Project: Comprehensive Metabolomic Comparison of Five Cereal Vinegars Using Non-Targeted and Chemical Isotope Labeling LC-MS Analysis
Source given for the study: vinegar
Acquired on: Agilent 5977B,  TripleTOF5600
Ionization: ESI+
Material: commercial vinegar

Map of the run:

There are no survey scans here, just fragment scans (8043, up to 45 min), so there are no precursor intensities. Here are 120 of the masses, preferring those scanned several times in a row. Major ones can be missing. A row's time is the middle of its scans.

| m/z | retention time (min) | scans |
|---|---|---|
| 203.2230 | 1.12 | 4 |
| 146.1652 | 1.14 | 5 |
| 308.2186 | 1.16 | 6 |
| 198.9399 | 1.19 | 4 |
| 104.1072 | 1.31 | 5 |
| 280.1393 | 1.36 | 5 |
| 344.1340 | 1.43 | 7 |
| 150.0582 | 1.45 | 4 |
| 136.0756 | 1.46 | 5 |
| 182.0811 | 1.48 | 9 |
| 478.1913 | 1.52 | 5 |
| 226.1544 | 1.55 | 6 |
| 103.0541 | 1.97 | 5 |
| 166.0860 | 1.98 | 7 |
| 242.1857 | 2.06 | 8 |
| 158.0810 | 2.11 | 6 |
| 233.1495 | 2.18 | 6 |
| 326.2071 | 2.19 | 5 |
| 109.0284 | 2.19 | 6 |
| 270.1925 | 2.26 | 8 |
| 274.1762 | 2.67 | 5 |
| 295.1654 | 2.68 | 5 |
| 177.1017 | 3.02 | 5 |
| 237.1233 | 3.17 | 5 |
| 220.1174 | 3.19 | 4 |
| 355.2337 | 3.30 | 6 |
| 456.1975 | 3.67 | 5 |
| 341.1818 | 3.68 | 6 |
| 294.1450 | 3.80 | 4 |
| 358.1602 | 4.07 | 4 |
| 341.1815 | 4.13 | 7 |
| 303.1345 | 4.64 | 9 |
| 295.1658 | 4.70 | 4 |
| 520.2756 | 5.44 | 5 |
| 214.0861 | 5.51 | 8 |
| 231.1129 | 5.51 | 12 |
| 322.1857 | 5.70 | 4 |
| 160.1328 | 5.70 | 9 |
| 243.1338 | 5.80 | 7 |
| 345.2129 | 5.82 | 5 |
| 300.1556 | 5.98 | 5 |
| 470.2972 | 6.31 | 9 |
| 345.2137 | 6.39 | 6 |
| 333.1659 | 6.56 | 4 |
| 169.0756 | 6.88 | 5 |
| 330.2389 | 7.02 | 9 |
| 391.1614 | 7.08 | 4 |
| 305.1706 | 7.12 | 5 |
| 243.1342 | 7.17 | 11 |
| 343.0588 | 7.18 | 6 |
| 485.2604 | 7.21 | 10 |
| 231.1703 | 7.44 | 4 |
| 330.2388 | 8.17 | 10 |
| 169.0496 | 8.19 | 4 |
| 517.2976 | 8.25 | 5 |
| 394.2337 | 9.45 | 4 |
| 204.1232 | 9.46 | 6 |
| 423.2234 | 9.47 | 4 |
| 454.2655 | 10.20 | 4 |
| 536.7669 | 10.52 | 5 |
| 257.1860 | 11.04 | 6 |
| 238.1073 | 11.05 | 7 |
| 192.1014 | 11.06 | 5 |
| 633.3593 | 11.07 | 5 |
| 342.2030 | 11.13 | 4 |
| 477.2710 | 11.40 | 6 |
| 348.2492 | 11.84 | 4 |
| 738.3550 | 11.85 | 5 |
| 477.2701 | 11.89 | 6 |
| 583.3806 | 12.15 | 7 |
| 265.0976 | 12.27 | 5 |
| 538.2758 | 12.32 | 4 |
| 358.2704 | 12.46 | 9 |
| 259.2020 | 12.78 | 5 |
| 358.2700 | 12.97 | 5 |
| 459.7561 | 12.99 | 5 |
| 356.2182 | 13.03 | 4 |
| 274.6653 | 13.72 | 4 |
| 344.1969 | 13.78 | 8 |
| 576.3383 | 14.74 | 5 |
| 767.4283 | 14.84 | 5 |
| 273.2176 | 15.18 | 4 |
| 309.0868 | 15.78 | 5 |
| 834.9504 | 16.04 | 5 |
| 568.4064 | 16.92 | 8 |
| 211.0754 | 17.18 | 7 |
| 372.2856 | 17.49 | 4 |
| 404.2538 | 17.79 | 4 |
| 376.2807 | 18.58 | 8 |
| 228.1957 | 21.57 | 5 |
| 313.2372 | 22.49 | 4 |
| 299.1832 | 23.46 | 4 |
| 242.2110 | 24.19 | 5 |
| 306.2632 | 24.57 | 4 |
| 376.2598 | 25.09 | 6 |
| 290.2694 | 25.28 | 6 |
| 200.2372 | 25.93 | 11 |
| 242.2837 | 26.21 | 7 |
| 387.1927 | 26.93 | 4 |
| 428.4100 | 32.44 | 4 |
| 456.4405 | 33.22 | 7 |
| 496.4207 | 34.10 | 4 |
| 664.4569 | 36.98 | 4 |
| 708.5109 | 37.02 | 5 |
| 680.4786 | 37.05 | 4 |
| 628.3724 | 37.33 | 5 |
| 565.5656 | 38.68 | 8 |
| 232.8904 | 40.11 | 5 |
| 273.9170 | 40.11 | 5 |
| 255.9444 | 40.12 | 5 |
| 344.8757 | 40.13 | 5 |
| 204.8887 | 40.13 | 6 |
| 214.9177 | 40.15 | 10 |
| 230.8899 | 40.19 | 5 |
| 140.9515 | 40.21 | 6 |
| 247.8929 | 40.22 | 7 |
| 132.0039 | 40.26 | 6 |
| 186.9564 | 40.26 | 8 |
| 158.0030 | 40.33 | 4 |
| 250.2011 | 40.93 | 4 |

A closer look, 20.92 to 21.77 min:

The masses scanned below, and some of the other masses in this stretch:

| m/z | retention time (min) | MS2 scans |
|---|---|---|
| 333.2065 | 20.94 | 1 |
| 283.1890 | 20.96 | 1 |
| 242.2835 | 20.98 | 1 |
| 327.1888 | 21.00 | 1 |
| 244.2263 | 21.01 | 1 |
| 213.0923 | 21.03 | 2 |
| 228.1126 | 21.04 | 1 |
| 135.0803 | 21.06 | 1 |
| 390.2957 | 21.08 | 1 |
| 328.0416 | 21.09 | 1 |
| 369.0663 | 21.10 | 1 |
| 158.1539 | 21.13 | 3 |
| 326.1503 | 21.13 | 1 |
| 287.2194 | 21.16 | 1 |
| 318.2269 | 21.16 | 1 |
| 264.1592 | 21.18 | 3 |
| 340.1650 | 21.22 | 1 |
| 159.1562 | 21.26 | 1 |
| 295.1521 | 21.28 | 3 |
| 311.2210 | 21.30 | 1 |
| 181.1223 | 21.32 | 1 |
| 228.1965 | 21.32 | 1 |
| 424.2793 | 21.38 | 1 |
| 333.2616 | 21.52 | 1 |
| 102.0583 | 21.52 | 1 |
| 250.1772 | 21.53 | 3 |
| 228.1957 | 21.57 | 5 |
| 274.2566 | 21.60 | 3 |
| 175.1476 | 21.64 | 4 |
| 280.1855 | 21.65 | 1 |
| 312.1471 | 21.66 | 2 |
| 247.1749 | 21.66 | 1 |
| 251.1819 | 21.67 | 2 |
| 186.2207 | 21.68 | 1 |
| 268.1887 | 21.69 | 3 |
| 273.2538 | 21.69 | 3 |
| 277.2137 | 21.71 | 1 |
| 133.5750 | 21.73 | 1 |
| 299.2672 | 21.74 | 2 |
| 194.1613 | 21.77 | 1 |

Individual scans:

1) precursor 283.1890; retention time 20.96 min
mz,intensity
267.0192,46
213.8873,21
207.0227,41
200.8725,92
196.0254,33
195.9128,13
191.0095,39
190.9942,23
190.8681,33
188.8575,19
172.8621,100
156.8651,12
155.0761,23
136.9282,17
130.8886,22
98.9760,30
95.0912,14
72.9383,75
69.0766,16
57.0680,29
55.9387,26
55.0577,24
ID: No formula scored well. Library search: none.

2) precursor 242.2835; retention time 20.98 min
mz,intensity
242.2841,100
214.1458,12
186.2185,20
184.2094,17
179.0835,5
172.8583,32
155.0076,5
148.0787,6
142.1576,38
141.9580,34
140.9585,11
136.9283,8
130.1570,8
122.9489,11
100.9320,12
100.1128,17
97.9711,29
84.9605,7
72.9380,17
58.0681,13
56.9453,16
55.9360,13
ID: Ion formula C16H36N+; adduct and structure open. Some main peaks are unassigned, so the spectrum may be mixed.

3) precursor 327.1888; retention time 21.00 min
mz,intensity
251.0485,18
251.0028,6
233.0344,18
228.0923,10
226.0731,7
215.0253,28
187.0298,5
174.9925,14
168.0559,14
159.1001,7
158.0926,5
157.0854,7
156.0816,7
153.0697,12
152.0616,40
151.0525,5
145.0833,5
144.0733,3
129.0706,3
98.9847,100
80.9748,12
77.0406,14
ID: Fragments with one fitting formula: 156.0816 C11H10N+. No formula scored well. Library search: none.

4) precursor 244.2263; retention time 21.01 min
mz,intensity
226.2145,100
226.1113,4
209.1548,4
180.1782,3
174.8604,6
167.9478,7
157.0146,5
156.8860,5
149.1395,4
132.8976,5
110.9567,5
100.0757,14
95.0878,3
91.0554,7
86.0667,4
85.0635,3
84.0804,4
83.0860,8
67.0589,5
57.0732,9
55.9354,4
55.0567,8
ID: C14H30NO2+; most likely C14H29NO2 as [M+H]+. No structure assigned.

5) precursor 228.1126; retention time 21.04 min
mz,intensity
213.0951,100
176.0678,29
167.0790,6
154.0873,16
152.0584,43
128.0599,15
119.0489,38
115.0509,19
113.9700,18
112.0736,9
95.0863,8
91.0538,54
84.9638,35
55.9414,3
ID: Fragments with one fitting formula: 154.0873 C8H12NO2+, 95.0863 C7H11+, 91.0538 C7H7+. No formula scored well. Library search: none.

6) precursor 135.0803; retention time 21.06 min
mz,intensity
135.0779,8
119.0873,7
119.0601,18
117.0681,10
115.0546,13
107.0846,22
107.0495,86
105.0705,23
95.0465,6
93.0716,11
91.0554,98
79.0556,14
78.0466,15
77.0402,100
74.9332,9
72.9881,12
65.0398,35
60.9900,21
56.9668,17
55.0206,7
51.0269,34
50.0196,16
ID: C9H11O+; most likely C9H10O as [M+H]+. No structure assigned.

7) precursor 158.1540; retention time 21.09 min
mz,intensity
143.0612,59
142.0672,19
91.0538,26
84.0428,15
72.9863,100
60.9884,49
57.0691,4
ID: Tentative composition C9H20NO+. Some main peaks are unassigned, so the spectrum may be mixed.

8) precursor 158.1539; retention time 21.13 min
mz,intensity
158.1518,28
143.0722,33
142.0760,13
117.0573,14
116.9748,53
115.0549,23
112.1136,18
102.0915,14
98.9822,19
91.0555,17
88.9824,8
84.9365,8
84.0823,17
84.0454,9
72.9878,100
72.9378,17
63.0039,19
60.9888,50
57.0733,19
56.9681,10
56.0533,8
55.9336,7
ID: Tentative composition C9H20NO+. This scan alone may not settle the call. Some main peaks are unassigned, so the spectrum may be mixed.

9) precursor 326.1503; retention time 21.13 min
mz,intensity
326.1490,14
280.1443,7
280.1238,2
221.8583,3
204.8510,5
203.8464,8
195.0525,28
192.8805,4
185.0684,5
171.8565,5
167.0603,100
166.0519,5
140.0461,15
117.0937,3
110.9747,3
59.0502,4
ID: Formula candidates: C18H20N3O3+, score 0.46. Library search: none.

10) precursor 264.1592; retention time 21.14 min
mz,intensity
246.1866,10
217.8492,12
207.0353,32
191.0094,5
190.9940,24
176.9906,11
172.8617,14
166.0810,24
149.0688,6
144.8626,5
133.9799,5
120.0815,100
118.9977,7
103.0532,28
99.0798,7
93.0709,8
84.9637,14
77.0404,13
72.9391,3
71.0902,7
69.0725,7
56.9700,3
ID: Likely Phe-C6:0, CCCCCC(=O)NC(Cc1ccccc1)C(=O)O or a close isomer (C15H21NO3, [M+H]+). Some main peaks are unassigned, so the spectrum may be mixed.

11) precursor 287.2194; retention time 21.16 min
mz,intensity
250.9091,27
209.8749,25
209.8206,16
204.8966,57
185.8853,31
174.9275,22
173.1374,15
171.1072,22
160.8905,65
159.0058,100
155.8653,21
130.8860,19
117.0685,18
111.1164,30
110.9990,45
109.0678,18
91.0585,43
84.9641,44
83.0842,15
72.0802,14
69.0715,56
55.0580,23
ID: Fragments with one fitting formula: 111.1164 C8H15+, 72.0802 C4H10N+. No formula scored well. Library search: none.

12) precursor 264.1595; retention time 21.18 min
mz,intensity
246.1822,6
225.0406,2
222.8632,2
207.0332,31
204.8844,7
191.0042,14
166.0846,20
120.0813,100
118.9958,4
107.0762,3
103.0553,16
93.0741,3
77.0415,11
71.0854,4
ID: Likely Phe-C6:0, CCCCCC(=O)NC(Cc1ccccc1)C(=O)O or a close isomer (C15H21NO3, [M+H]+). This scan alone may not settle the call.
Peaks:
- 71.0854 C5H11+
- 103.0553 C8H7+
- 120.0813 C8H10N+
Chance of each structure for C15H21NO3 [M+H]+:
- Phe-C6:0, CCCCCC(=O)NC(Cc1ccccc1)C(=O)O 0.37
- 2-(4-methylpentanoylamino)-3-phenylpropanoic acid, CC(C)CCC(=O)NC(Cc1ccccc1)C(=O)O 0.22
- not listed 0.41

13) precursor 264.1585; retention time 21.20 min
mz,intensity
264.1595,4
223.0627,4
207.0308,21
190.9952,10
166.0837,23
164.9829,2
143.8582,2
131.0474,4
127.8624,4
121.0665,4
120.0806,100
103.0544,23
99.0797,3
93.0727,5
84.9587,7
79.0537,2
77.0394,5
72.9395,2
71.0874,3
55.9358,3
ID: Likely Phe-C6:0, CCCCCC(=O)NC(Cc1ccccc1)C(=O)O or a close isomer (C15H21NO3, [M+H]+). This scan alone may not settle the call.
Peaks:
- 77.0394 C6H5+
- 103.0544 C8H7+
- 120.0806 C8H10N+
- 264.1595 precursor
Chance of each structure for C15H21NO3 [M+H]+:
- Phe-C6:0, CCCCCC(=O)NC(Cc1ccccc1)C(=O)O 0.37
- 2-(4-methylpentanoylamino)-3-phenylpropanoic acid, CC(C)CCC(=O)NC(Cc1ccccc1)C(=O)O 0.22
- not listed 0.41

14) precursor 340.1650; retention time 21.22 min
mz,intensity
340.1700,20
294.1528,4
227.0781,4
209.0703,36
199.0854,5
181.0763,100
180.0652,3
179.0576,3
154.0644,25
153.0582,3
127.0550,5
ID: C19H22N3O3+; most likely C19H21N3O3 as [M+H]+. No structure assigned.
Peaks:
- 127.0550 C10H7+
- 154.0644 C11H8N+
- 181.0763 C12H9N2+
- 209.0703 C13H9N2O+
- 340.1700 precursor
Chance of each structure for C19H21N3O3 [M+H]+:
- Cc1nc(C(=O)NC(CC(C)C)C(=O)O)cc2c1[nH]c1ccccc12 0.07
- CCC(C)C(NC(=O)c1cc2c([nH]c3ccccc32)c(C)n1)C(=O)O 0.07
- not listed 0.86

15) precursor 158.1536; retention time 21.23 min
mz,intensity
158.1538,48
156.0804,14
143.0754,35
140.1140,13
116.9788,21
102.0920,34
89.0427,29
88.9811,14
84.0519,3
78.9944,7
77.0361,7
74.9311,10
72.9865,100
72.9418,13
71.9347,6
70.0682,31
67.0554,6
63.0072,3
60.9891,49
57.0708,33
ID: Tentative composition C9H20NO+. This scan alone may not settle the call. Some main peaks are unassigned, so the spectrum may be mixed.

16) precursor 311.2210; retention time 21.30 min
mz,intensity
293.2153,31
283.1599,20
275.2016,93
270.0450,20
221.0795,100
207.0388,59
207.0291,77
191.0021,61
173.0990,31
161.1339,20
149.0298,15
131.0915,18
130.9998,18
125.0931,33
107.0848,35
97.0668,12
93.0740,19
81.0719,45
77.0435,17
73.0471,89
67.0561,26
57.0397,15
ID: Tentative composition C18H31O4+. Some main peaks are unassigned, so the spectrum may be mixed.

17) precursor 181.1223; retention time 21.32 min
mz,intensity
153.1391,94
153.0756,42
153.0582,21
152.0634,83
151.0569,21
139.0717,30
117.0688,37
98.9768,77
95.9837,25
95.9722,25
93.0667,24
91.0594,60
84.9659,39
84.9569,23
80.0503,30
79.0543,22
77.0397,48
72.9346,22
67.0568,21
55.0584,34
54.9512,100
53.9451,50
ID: Tentative composition C11H17O2+. Some main peaks are unassigned, so the spectrum may be mixed.

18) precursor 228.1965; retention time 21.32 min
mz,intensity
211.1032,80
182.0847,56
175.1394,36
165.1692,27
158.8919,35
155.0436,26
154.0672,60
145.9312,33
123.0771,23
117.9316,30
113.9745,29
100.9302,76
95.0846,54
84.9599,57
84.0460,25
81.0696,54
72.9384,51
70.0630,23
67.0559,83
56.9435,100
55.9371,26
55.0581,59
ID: Tentative composition C13H26NO2+. This scan alone may not settle the call. Some main peaks are unassigned, so the spectrum may be mixed.

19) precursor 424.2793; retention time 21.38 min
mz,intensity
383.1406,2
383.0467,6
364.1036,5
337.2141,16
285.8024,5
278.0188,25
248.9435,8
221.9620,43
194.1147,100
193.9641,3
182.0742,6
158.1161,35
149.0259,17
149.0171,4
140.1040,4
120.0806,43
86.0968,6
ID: Tentative composition C22H38N3O5+. Likely class: Carboxylic acids and derivatives.
Peaks:
- 86.0968 C5H12N+
- 120.0806 C8H10N+
- 194.1147 C6H16N3O4+
- 337.2141 C18H29N2O4+ (loss of C4H9NO)
Chance of each structure for C22H34N2O5 [M+NH4]+:
- CCOC(=O)C(Cc1ccccc1)NC(=O)C(CC(C)C)NC(=O)OC(C)(C)C (in silico) 0.10
- not listed 0.90

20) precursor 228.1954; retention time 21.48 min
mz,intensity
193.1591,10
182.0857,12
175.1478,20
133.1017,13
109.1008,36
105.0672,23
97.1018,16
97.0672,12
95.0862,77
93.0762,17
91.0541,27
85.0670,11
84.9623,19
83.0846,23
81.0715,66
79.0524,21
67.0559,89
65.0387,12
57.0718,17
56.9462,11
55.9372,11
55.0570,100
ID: Ion formula C13H26NO2+; adduct and structure open. This scan alone may not settle the call. Some main peaks are unassigned, so the spectrum may be mixed.

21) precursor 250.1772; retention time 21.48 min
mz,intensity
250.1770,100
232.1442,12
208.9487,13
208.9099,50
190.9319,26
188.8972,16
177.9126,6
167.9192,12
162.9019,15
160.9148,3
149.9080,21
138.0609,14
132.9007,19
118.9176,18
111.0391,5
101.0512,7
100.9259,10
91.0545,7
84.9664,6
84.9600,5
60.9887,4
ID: Ion formula C13H25NNaO2+; adduct and structure open. This ion alone may not settle the call. Some main peaks are unassigned, so the spectrum may be mixed.

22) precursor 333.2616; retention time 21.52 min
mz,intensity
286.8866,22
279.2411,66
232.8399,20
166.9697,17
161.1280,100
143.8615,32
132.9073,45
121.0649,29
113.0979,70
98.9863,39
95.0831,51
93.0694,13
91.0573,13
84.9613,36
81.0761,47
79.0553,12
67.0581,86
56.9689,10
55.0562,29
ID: Tentative composition C18H37O5+. This scan alone may not settle the call. Some main peaks are unassigned, so the spectrum may be mixed.

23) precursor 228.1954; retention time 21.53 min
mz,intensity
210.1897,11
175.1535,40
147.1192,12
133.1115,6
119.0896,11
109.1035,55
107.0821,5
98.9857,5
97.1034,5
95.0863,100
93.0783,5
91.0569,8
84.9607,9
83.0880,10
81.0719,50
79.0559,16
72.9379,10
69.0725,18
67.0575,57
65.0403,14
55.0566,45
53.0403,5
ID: Ion formula C13H26NO2+; adduct and structure open. Some main peaks are unassigned, so the spectrum may be mixed.

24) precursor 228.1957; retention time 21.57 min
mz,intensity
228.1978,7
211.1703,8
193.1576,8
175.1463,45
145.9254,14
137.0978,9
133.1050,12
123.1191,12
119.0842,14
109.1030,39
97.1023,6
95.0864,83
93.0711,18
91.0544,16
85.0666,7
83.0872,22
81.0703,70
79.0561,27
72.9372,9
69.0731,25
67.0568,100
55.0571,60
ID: Ion formula C13H26NO2+; adduct and structure open. This scan alone may not settle the call. Some main peaks are unassigned, so the spectrum may be mixed.

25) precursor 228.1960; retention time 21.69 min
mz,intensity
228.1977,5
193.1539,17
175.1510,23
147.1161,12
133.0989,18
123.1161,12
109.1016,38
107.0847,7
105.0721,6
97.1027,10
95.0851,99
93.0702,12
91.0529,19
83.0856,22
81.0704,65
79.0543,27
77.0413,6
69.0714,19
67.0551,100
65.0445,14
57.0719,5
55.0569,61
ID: Ion formula C13H26NO2+; adduct and structure open. This scan alone may not settle the call.
Peaks:
- 67.0551 C5H7+
- 79.0543 C6H7+
- 81.0704 C6H9+
- 83.0856 C6H11+
- 93.0702 C7H9+
- 95.0851 C7H11+
- 107.0847 C8H11+
- 109.1016 C8H13+
- 123.1161 C9H15+
- 147.1161 C11H15+
- 228.1977 precursor

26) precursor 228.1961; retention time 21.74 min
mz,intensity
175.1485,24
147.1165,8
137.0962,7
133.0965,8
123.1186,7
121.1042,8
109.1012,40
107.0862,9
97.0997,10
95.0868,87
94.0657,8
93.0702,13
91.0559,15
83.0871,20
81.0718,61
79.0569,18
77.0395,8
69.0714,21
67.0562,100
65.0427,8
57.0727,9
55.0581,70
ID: Tentative composition C13H26NO2+. This ion alone may not settle the call. Some main peaks are unassigned, so the spectrum may be mixed.

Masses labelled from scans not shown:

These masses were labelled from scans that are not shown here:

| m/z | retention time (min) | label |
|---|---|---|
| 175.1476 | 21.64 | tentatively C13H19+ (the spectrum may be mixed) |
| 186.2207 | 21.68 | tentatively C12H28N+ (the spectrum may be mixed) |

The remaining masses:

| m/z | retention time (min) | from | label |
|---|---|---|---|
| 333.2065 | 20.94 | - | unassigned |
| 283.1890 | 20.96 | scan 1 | unassigned |
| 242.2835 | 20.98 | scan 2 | probably C16H36N+ (the spectrum may be mixed) |
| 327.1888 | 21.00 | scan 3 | unassigned |
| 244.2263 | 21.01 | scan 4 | probably C14H29NO2 [M+H]+ |
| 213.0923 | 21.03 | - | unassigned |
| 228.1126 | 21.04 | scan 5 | unassigned |
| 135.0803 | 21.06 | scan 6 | probably C9H10O [M+H]+ |
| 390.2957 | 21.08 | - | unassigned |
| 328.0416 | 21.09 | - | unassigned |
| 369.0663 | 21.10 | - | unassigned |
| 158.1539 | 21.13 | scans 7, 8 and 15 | tentatively C9H20NO+ (the spectrum may be mixed) |
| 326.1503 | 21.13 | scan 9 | unassigned |
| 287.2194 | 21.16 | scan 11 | unassigned |
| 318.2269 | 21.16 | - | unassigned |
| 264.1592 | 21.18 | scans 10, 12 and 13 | likely Phe-C6:0 or an isomer, C15H21NO3 [M+H]+ (the spectrum may be mixed) |
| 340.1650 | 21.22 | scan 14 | probably C19H21N3O3 [M+H]+ |
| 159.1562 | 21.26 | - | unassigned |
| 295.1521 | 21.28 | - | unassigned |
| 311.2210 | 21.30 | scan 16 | tentatively C18H31O4+ (the spectrum may be mixed) |
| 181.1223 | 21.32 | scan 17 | tentatively C11H17O2+ (the spectrum may be mixed) |
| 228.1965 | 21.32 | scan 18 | tentatively C13H26NO2+ (the spectrum may be mixed) |
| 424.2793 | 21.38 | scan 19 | tentatively C22H38N3O5+ |
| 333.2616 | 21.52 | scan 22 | tentatively C18H37O5+ (the spectrum may be mixed) |
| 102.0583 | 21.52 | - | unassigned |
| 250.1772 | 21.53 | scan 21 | probably C13H25NNaO2+ (the spectrum may be mixed) |
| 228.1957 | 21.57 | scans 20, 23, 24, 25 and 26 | probably C13H26NO2+ (the spectrum may be mixed) |
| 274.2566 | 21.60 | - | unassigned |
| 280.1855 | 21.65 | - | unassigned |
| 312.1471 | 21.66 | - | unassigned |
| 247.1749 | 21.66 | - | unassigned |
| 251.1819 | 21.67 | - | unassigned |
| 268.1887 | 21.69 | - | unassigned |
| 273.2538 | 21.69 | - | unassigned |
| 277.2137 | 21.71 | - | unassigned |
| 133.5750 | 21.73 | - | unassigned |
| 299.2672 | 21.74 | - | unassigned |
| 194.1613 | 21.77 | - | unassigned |